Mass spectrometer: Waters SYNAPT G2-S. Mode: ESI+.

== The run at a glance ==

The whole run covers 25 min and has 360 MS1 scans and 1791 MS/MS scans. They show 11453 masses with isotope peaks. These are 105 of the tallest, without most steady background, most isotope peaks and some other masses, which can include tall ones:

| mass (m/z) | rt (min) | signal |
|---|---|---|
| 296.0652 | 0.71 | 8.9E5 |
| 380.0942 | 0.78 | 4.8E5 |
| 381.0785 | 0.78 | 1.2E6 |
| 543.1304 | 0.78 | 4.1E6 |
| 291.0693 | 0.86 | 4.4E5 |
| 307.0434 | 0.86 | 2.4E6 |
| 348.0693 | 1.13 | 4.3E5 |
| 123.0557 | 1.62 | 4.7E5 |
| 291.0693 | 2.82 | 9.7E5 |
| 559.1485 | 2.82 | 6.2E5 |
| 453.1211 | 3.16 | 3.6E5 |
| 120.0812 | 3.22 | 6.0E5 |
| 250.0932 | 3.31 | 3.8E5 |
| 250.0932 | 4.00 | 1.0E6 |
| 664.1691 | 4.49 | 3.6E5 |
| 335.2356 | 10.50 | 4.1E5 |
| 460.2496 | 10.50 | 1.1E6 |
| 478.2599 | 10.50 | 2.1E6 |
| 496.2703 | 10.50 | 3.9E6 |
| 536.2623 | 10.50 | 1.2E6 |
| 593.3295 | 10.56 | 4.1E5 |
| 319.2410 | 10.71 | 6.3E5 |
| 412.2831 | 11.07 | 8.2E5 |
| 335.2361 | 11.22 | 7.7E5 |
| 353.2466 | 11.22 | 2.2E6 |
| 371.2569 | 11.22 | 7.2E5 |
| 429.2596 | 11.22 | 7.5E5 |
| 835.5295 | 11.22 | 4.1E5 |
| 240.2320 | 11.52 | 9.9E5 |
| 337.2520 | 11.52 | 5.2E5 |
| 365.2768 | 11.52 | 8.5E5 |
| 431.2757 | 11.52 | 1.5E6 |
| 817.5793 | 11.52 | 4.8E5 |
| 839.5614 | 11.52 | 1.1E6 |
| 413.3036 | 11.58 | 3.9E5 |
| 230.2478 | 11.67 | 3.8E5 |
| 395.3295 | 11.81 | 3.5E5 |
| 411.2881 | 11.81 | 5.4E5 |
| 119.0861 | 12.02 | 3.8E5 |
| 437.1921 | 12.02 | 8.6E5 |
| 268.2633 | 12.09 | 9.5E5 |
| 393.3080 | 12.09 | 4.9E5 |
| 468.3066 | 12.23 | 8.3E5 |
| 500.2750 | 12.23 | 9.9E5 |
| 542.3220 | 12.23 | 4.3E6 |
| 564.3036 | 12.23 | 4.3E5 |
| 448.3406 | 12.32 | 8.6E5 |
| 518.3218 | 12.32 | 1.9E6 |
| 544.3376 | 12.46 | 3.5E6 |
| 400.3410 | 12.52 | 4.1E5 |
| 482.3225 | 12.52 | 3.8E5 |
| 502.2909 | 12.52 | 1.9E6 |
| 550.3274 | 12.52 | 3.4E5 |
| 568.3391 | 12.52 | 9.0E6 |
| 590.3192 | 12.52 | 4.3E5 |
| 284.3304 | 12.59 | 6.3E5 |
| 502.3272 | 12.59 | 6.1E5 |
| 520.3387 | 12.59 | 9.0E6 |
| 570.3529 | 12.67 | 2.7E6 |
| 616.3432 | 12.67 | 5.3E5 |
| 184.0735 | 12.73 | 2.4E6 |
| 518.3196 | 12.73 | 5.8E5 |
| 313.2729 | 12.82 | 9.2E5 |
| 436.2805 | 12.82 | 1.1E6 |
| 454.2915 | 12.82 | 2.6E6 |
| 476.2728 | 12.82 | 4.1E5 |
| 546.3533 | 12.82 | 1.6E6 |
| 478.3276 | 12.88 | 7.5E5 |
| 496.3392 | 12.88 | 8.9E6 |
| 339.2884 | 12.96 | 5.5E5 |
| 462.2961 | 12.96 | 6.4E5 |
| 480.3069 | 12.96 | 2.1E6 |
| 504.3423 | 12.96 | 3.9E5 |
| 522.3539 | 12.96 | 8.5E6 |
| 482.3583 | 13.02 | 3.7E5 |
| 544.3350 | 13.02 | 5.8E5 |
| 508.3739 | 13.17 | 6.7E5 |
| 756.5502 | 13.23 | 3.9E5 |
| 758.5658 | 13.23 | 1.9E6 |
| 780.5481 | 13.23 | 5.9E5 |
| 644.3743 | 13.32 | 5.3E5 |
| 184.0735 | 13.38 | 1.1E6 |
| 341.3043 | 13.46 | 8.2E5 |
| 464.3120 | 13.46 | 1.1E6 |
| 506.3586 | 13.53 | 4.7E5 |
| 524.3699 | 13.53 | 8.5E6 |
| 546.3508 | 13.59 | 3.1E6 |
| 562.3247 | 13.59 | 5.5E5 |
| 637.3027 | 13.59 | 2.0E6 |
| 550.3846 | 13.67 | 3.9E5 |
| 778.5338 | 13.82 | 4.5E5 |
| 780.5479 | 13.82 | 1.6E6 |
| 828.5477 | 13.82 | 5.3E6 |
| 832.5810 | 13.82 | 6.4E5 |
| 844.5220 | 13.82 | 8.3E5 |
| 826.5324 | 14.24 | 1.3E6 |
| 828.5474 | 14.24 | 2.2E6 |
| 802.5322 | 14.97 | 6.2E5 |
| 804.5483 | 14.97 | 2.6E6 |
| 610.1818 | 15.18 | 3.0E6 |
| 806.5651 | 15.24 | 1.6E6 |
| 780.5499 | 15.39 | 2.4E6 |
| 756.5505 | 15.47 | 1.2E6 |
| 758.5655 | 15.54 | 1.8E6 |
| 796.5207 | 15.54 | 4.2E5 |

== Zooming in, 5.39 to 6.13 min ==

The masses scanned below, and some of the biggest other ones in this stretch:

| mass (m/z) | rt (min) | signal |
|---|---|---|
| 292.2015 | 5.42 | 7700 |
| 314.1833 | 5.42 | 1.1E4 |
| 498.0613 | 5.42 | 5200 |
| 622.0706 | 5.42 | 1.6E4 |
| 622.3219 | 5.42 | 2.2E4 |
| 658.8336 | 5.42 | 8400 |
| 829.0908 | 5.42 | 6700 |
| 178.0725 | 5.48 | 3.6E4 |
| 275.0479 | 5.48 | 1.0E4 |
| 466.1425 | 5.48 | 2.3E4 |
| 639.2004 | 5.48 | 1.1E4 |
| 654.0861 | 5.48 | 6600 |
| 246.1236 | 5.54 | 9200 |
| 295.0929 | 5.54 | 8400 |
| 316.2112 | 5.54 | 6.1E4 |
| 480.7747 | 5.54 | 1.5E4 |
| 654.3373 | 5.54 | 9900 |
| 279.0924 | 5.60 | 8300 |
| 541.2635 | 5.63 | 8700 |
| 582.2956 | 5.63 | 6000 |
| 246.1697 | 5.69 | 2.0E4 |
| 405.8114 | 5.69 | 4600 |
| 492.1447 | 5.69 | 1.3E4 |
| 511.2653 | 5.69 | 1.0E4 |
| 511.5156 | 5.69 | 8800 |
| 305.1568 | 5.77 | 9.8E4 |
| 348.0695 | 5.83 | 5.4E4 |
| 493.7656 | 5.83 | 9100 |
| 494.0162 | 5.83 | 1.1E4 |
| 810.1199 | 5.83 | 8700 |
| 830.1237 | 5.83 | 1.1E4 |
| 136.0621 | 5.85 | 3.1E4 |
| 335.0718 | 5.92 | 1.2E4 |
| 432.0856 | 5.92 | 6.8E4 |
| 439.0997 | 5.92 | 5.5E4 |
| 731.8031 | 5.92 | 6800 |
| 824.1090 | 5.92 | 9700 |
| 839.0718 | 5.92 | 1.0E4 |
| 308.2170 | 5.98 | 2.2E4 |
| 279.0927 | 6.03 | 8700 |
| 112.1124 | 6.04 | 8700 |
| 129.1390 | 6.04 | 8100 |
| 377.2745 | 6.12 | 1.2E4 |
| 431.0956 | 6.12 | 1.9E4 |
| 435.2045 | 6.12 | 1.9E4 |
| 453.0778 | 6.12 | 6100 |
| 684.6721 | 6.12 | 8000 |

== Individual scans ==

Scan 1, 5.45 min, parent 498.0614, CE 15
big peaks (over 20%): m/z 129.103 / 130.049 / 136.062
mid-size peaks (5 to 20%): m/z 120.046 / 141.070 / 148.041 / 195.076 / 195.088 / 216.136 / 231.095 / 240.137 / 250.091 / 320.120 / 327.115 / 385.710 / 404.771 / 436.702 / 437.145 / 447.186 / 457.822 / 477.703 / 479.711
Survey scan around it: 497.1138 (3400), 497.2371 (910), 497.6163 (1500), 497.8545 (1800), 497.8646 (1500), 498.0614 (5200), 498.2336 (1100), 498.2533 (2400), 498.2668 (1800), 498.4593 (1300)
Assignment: Small ions: 141.070 C11H9+, 130.049 C5H8NO3+, 129.103 C6H13N2O+. Ranked ion formulas (unconfirmed): C15H18N5NaO11P+, score 0.16. The spectrum may be mixed.

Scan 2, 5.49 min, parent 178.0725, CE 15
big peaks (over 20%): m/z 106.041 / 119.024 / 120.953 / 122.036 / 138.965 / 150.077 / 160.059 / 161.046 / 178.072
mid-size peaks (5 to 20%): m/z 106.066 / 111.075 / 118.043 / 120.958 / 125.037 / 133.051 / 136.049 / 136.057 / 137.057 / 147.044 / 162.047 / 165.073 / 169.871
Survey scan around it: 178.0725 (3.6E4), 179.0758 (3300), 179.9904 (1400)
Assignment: Best ion formula, uncertain: C7H8N5O+. This scan alone may not settle the call.

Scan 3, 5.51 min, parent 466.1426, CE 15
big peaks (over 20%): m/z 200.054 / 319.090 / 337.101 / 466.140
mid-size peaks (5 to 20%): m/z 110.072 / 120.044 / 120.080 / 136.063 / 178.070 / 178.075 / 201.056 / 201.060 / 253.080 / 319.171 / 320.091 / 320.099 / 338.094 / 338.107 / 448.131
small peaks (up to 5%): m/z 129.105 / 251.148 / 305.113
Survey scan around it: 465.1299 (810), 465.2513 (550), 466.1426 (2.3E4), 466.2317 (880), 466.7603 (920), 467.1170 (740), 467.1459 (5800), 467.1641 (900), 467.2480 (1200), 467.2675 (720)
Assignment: No confident match or formula.

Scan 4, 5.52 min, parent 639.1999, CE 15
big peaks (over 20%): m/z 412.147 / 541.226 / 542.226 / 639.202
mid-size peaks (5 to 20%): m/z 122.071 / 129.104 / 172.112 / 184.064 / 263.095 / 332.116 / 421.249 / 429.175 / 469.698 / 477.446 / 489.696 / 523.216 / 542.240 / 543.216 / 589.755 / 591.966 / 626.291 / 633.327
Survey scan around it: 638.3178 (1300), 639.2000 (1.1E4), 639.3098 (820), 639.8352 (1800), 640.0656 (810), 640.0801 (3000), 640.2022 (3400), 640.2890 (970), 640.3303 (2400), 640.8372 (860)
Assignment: Precursor loses H3PO4 to 541.226. Small ions: 172.112 C12H14N+. The spectrum may be mixed.

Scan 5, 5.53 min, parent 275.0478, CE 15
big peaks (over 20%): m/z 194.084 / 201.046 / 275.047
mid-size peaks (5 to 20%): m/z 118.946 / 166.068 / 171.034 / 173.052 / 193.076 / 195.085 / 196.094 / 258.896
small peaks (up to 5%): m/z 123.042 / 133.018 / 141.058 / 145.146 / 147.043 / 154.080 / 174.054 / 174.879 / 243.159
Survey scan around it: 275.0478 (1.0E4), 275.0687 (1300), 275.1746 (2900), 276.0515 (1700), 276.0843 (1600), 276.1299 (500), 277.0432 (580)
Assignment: Best ion formula, uncertain: C13H11N2O3S+.

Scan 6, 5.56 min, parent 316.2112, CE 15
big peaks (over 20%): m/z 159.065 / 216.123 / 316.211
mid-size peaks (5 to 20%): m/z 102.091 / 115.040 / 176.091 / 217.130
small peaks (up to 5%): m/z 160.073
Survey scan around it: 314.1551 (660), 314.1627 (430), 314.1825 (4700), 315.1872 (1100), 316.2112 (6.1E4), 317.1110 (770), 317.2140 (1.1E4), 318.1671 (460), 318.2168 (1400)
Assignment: [M+H]+ of C16H29NO5; a weak lead is COC(=O)CCC(=O)OCCN1C(C)(C)CC(O)CC1(C)C or something close to it.
Ranked candidates for C16H29NO5 [M+H]+:
COC(=O)CCC(=O)OCCN1C(C)(C)CC(O)CC1(C)C (49%)
C=C(CC(=O)OC)OOCCN1C(C)(C)CC(O)CC1(C)C (6%)
COC(=O)CCC(=O)OCCN1C(C)(C)CCC(O)C1(C)C (3%)
something else (42%)
Peak assignments:
102.091 C5H12NO+
115.040 C5H7O3+
159.065 C7H11O4+
216.123 C10H18NO4+
316.211 C16H30NO5+ precursor

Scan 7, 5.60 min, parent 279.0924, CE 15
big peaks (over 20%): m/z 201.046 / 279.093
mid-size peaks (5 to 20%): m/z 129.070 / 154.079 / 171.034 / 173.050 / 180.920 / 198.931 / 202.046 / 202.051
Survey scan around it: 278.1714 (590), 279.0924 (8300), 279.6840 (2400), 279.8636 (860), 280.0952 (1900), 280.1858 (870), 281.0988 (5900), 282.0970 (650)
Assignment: [M+H]+ of C18H15OP; best candidate, uncertain: Triphenylphosphine oxide, O=P(c1ccccc1)(c1ccccc1)c1ccccc1. This scan alone may not settle the call.
Ranked candidates for C18H15OP [M+H]+:
Triphenylphosphine oxide, O=P(c1ccccc1)(c1ccccc1)c1ccccc1 (70%)
something else (30%)
Peak assignments:
201.046 C12H10OP+ (C6H6 lost)
279.093 C18H16OP+ precursor

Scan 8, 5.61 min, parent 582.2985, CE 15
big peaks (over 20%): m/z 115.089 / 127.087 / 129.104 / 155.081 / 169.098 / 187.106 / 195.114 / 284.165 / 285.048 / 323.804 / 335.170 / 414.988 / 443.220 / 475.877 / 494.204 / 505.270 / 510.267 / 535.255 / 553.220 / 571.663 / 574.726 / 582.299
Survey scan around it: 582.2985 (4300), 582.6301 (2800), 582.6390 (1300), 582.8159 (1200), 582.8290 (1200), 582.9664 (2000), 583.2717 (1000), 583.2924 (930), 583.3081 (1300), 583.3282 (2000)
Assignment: Small ions: 127.087 C6H11N2O+. The spectrum may be mixed.

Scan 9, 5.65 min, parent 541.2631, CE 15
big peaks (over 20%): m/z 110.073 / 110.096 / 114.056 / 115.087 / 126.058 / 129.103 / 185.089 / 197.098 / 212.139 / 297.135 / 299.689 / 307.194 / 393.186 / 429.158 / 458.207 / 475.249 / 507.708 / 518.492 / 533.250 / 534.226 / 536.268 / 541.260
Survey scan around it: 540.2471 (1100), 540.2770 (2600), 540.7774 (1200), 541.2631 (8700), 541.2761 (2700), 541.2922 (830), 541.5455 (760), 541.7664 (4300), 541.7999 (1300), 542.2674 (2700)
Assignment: Small ions: 129.103 C6H13N2O+, 115.087 C5H11N2O+, 110.096 C7H12N+. The spectrum may be mixed.

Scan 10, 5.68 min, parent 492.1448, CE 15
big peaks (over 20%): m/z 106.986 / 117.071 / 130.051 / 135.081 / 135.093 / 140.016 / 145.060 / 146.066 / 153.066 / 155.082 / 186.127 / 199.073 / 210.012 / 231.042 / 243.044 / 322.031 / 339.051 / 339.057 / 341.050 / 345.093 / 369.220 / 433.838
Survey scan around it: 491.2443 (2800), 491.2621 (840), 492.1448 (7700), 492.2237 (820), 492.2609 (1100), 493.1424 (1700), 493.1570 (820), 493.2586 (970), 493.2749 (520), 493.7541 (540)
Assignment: Small ions: 153.066 C7H9N2O2+, 135.081 C9H11O+, 130.051 C5H8NO3+. The spectrum may be mixed.

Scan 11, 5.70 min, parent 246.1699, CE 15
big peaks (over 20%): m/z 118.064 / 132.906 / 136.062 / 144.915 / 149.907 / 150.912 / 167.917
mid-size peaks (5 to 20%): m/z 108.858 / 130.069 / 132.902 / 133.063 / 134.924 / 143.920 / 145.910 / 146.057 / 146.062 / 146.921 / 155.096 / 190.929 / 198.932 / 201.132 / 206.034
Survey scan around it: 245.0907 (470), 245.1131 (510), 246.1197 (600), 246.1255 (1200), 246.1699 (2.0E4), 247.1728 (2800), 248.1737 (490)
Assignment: Best ion formula, uncertain: C12H24NO4+. This scan alone may not settle the call. Much of the strong signal is not assigned to this ion.

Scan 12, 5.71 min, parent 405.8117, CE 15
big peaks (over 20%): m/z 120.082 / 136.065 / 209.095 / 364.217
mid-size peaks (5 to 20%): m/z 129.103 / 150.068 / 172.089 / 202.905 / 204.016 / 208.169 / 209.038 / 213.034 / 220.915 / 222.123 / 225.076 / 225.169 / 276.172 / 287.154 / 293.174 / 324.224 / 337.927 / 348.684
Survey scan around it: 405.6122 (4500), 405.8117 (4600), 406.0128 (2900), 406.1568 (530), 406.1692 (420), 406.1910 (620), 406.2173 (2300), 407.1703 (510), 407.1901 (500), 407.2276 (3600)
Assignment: Small ions: 129.103 C6H13N2O+. The spectrum may be mixed.

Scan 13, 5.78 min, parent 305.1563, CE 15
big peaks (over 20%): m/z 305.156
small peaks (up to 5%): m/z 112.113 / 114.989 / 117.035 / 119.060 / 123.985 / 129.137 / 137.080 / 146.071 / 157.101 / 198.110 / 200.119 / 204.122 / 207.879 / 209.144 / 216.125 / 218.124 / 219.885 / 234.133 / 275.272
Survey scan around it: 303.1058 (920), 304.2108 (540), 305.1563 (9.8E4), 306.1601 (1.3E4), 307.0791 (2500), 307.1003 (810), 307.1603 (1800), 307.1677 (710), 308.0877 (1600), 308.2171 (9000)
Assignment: Small ions: 157.101 C12H13+, 119.060 C7H7N2+.

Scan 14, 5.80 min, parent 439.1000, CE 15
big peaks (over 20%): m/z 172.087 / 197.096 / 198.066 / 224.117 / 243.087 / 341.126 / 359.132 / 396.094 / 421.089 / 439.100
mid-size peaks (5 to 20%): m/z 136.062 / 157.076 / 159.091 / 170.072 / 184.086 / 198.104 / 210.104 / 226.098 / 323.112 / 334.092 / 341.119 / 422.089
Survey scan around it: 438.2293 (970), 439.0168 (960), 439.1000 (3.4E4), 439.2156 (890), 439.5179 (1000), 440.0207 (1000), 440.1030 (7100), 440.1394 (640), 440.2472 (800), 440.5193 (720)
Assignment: Likely formula C17H19N4O8P ([M+H]+, ion C17H20N4O8P+).

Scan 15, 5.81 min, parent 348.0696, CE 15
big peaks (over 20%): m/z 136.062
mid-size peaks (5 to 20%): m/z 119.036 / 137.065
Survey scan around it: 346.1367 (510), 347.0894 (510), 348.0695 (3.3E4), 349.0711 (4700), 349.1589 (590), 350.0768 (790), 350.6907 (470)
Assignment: [M+H]+ of C10H14N5O7P; probably adenosine 5'-monophosphate, Nc1ncnc2c1ncn2C1OC(COP(=O)(O)O)C(O)C1O or a near isomer.
Ranked candidates for C10H14N5O7P [M+H]+:
adenosine 5'-monophosphate, Nc1ncnc2c1ncn2C1OC(COP(=O)(O)O)C(O)C1O (29%)
3'-AMP, Nc1ncnc2c1ncn2C1OC(CO)C(OP(=O)(O)O)C1O (5%)
2'-Adenylic acid, Nc1ncnc2c1ncn2C1OC(CO)C(O)C1OP(=O)(O)O (4%)
something else (62%)
Peak assignments:
119.036 C5H3N4+
136.062 C5H6N5+

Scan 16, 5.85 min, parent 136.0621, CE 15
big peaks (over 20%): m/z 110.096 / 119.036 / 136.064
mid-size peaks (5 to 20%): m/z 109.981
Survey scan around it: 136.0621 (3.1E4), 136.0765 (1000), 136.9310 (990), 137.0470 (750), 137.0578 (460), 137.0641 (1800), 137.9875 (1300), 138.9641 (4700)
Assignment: Ion formula C3H11N3OP+; adduct and structure open. May be an in-source fragment.

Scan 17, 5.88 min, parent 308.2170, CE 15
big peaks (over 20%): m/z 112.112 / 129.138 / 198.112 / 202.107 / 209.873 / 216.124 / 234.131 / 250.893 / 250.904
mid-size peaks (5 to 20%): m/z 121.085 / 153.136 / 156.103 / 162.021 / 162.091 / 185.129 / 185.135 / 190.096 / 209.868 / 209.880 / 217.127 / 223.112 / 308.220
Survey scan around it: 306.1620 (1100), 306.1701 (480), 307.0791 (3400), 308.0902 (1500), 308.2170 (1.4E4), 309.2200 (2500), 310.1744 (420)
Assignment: Small ions: 129.138 C7H17N2+, 112.112 C7H14N+.

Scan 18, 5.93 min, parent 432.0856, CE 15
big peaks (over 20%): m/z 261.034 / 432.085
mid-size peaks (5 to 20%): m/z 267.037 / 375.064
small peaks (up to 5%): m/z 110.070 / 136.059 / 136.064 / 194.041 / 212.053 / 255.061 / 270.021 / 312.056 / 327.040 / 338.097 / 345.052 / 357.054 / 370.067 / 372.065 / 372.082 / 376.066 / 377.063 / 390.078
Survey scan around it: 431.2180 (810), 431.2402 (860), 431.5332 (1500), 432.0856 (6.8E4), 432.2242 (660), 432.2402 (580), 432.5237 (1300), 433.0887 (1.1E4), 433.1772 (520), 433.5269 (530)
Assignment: Precursor loses C2H2O to 390.078.

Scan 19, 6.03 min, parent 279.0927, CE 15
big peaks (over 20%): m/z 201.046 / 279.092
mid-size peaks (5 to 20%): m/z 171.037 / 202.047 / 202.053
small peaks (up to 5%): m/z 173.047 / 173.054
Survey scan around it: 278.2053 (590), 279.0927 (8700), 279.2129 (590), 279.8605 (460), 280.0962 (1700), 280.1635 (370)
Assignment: [M+H]+ of C18H15OP; best candidate, uncertain: Triphenylphosphine oxide, O=P(c1ccccc1)(c1ccccc1)c1ccccc1. This scan alone may not settle the call.
Ranked candidates for C18H15OP [M+H]+:
Triphenylphosphine oxide, O=P(c1ccccc1)(c1ccccc1)c1ccccc1 (54%)
something else (46%)
Peak assignments:
201.046 C12H10OP+ (C6H6 lost)
279.092 C18H16OP+ precursor

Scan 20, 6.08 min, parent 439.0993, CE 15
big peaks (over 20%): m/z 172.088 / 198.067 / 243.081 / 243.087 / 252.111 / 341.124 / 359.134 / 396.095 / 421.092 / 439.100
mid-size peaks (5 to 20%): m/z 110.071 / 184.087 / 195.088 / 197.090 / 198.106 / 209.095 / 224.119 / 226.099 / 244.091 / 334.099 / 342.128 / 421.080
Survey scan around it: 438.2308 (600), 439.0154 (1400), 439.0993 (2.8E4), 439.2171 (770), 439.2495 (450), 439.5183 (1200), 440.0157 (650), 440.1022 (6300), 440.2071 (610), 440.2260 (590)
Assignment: Likely formula C17H19N4O8P ([M+H]+, ion C17H20N4O8P+).
Ranked candidates for C17H19N4O8P [M+H]+:
Cc1cc2nc3c(O)nc(=O)nc-3n(CC(O)C(O)C3COP(=O)(O)O3)c2cc1C (15%)
Cc1cc2nc3c(=O)[nH]c(=O)nc-3n(C=CC(O)C(O)COP(=O)(O)O)c2cc1C (in silico) (3%)
something else (82%)
Peak assignments:
110.071 C5H8N3+
184.087 C11H10N3+
224.119 C14H14N3+
252.111 C12H16N2O4+•
341.124 C17H17N4O4+ (H3PO4 lost)
396.095 C16H19N3O7P+ (HNCO lost)
421.092 C17H18N4O7P+ (H2O lost)
439.100 C17H20N4O8P+ precursor

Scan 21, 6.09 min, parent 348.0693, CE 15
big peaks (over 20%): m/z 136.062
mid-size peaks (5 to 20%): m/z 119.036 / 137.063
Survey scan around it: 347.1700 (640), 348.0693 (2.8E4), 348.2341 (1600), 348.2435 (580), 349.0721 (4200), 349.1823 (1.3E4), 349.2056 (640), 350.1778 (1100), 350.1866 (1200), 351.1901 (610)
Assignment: [M+H]+ of C10H14N5O7P; a weak lead is adenosine 5'-monophosphate, Nc1ncnc2c1ncn2C1OC(COP(=O)(O)O)C(O)C1O or something close to it. This scan alone may not settle the call.
Peak assignments:
119.036 C5H3N4+
136.062 C5H6N5+

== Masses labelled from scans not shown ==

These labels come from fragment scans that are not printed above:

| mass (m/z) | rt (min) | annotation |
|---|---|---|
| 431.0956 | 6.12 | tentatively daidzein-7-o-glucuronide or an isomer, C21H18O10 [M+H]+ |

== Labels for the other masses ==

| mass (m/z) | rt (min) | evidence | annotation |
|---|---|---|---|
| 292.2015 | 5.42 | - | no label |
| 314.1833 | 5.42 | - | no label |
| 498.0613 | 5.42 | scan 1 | no label |
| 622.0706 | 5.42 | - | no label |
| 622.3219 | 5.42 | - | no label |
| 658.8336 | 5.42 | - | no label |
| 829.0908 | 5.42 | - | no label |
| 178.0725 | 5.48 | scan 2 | tentatively C7H8N5O+ |
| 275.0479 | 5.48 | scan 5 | tentatively C13H11N2O3S+ |
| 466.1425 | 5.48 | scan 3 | no label |
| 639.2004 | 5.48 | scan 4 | no label |
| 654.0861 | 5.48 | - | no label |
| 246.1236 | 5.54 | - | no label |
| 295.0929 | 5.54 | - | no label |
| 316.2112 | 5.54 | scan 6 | tentatively COC(=O)CCC(=O)OCCN1C(C)(C)CC(O)CC1(C)C or an isomer, C16H29NO5 [M+H]+, usually a lab contaminant |
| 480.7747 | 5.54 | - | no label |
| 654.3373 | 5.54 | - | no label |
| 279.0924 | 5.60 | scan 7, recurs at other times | tentatively Triphenylphosphine oxide, C18H15OP [M+H]+, usually a lab contaminant (perhaps background, or a peak's tail) |
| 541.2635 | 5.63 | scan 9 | no label |
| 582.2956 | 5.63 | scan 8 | no label |
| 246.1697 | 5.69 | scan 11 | tentatively C12H24NO4+ (the spectrum may be mixed) |
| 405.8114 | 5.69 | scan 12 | no label |
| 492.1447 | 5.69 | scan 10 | no label |
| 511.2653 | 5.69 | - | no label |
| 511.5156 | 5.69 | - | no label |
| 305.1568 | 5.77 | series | likely a PEG-type polymer or detergent, in a series with steps of C2H4O |
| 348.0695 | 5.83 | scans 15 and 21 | likely adenosine 5'-monophosphate or an isomer, C10H14N5O7P [M+H]+ |
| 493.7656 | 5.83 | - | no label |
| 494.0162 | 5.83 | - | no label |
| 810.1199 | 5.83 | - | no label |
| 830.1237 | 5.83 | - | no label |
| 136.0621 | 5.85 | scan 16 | probably C3H11N3OP+ |
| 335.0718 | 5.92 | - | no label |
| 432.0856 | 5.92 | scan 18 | no label |
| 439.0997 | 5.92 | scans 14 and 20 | probably C17H19N4O8P [M+H]+ |
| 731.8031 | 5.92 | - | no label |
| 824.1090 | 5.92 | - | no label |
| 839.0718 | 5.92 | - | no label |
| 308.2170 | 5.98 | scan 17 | no label |
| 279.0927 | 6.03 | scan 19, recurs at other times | tentatively Triphenylphosphine oxide, C18H15OP [M+H]+, usually a lab contaminant (perhaps background, or a peak's tail) |
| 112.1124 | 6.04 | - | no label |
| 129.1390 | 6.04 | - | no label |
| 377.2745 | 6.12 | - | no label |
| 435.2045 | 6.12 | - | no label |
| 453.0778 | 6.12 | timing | probably [M+Na]+ of the molecule that gives 431.0956 (tentatively daidzein-7-o-glucuronide or an isomer) |
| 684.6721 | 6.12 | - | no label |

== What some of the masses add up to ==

- At 6.12 min, 2 masses probably come from one molecule, tentatively daidzein-7-o-glucuronide or an isomer (C21H18O10): 431.0956 [M+H]+ and 453.0778 [M+Na]+.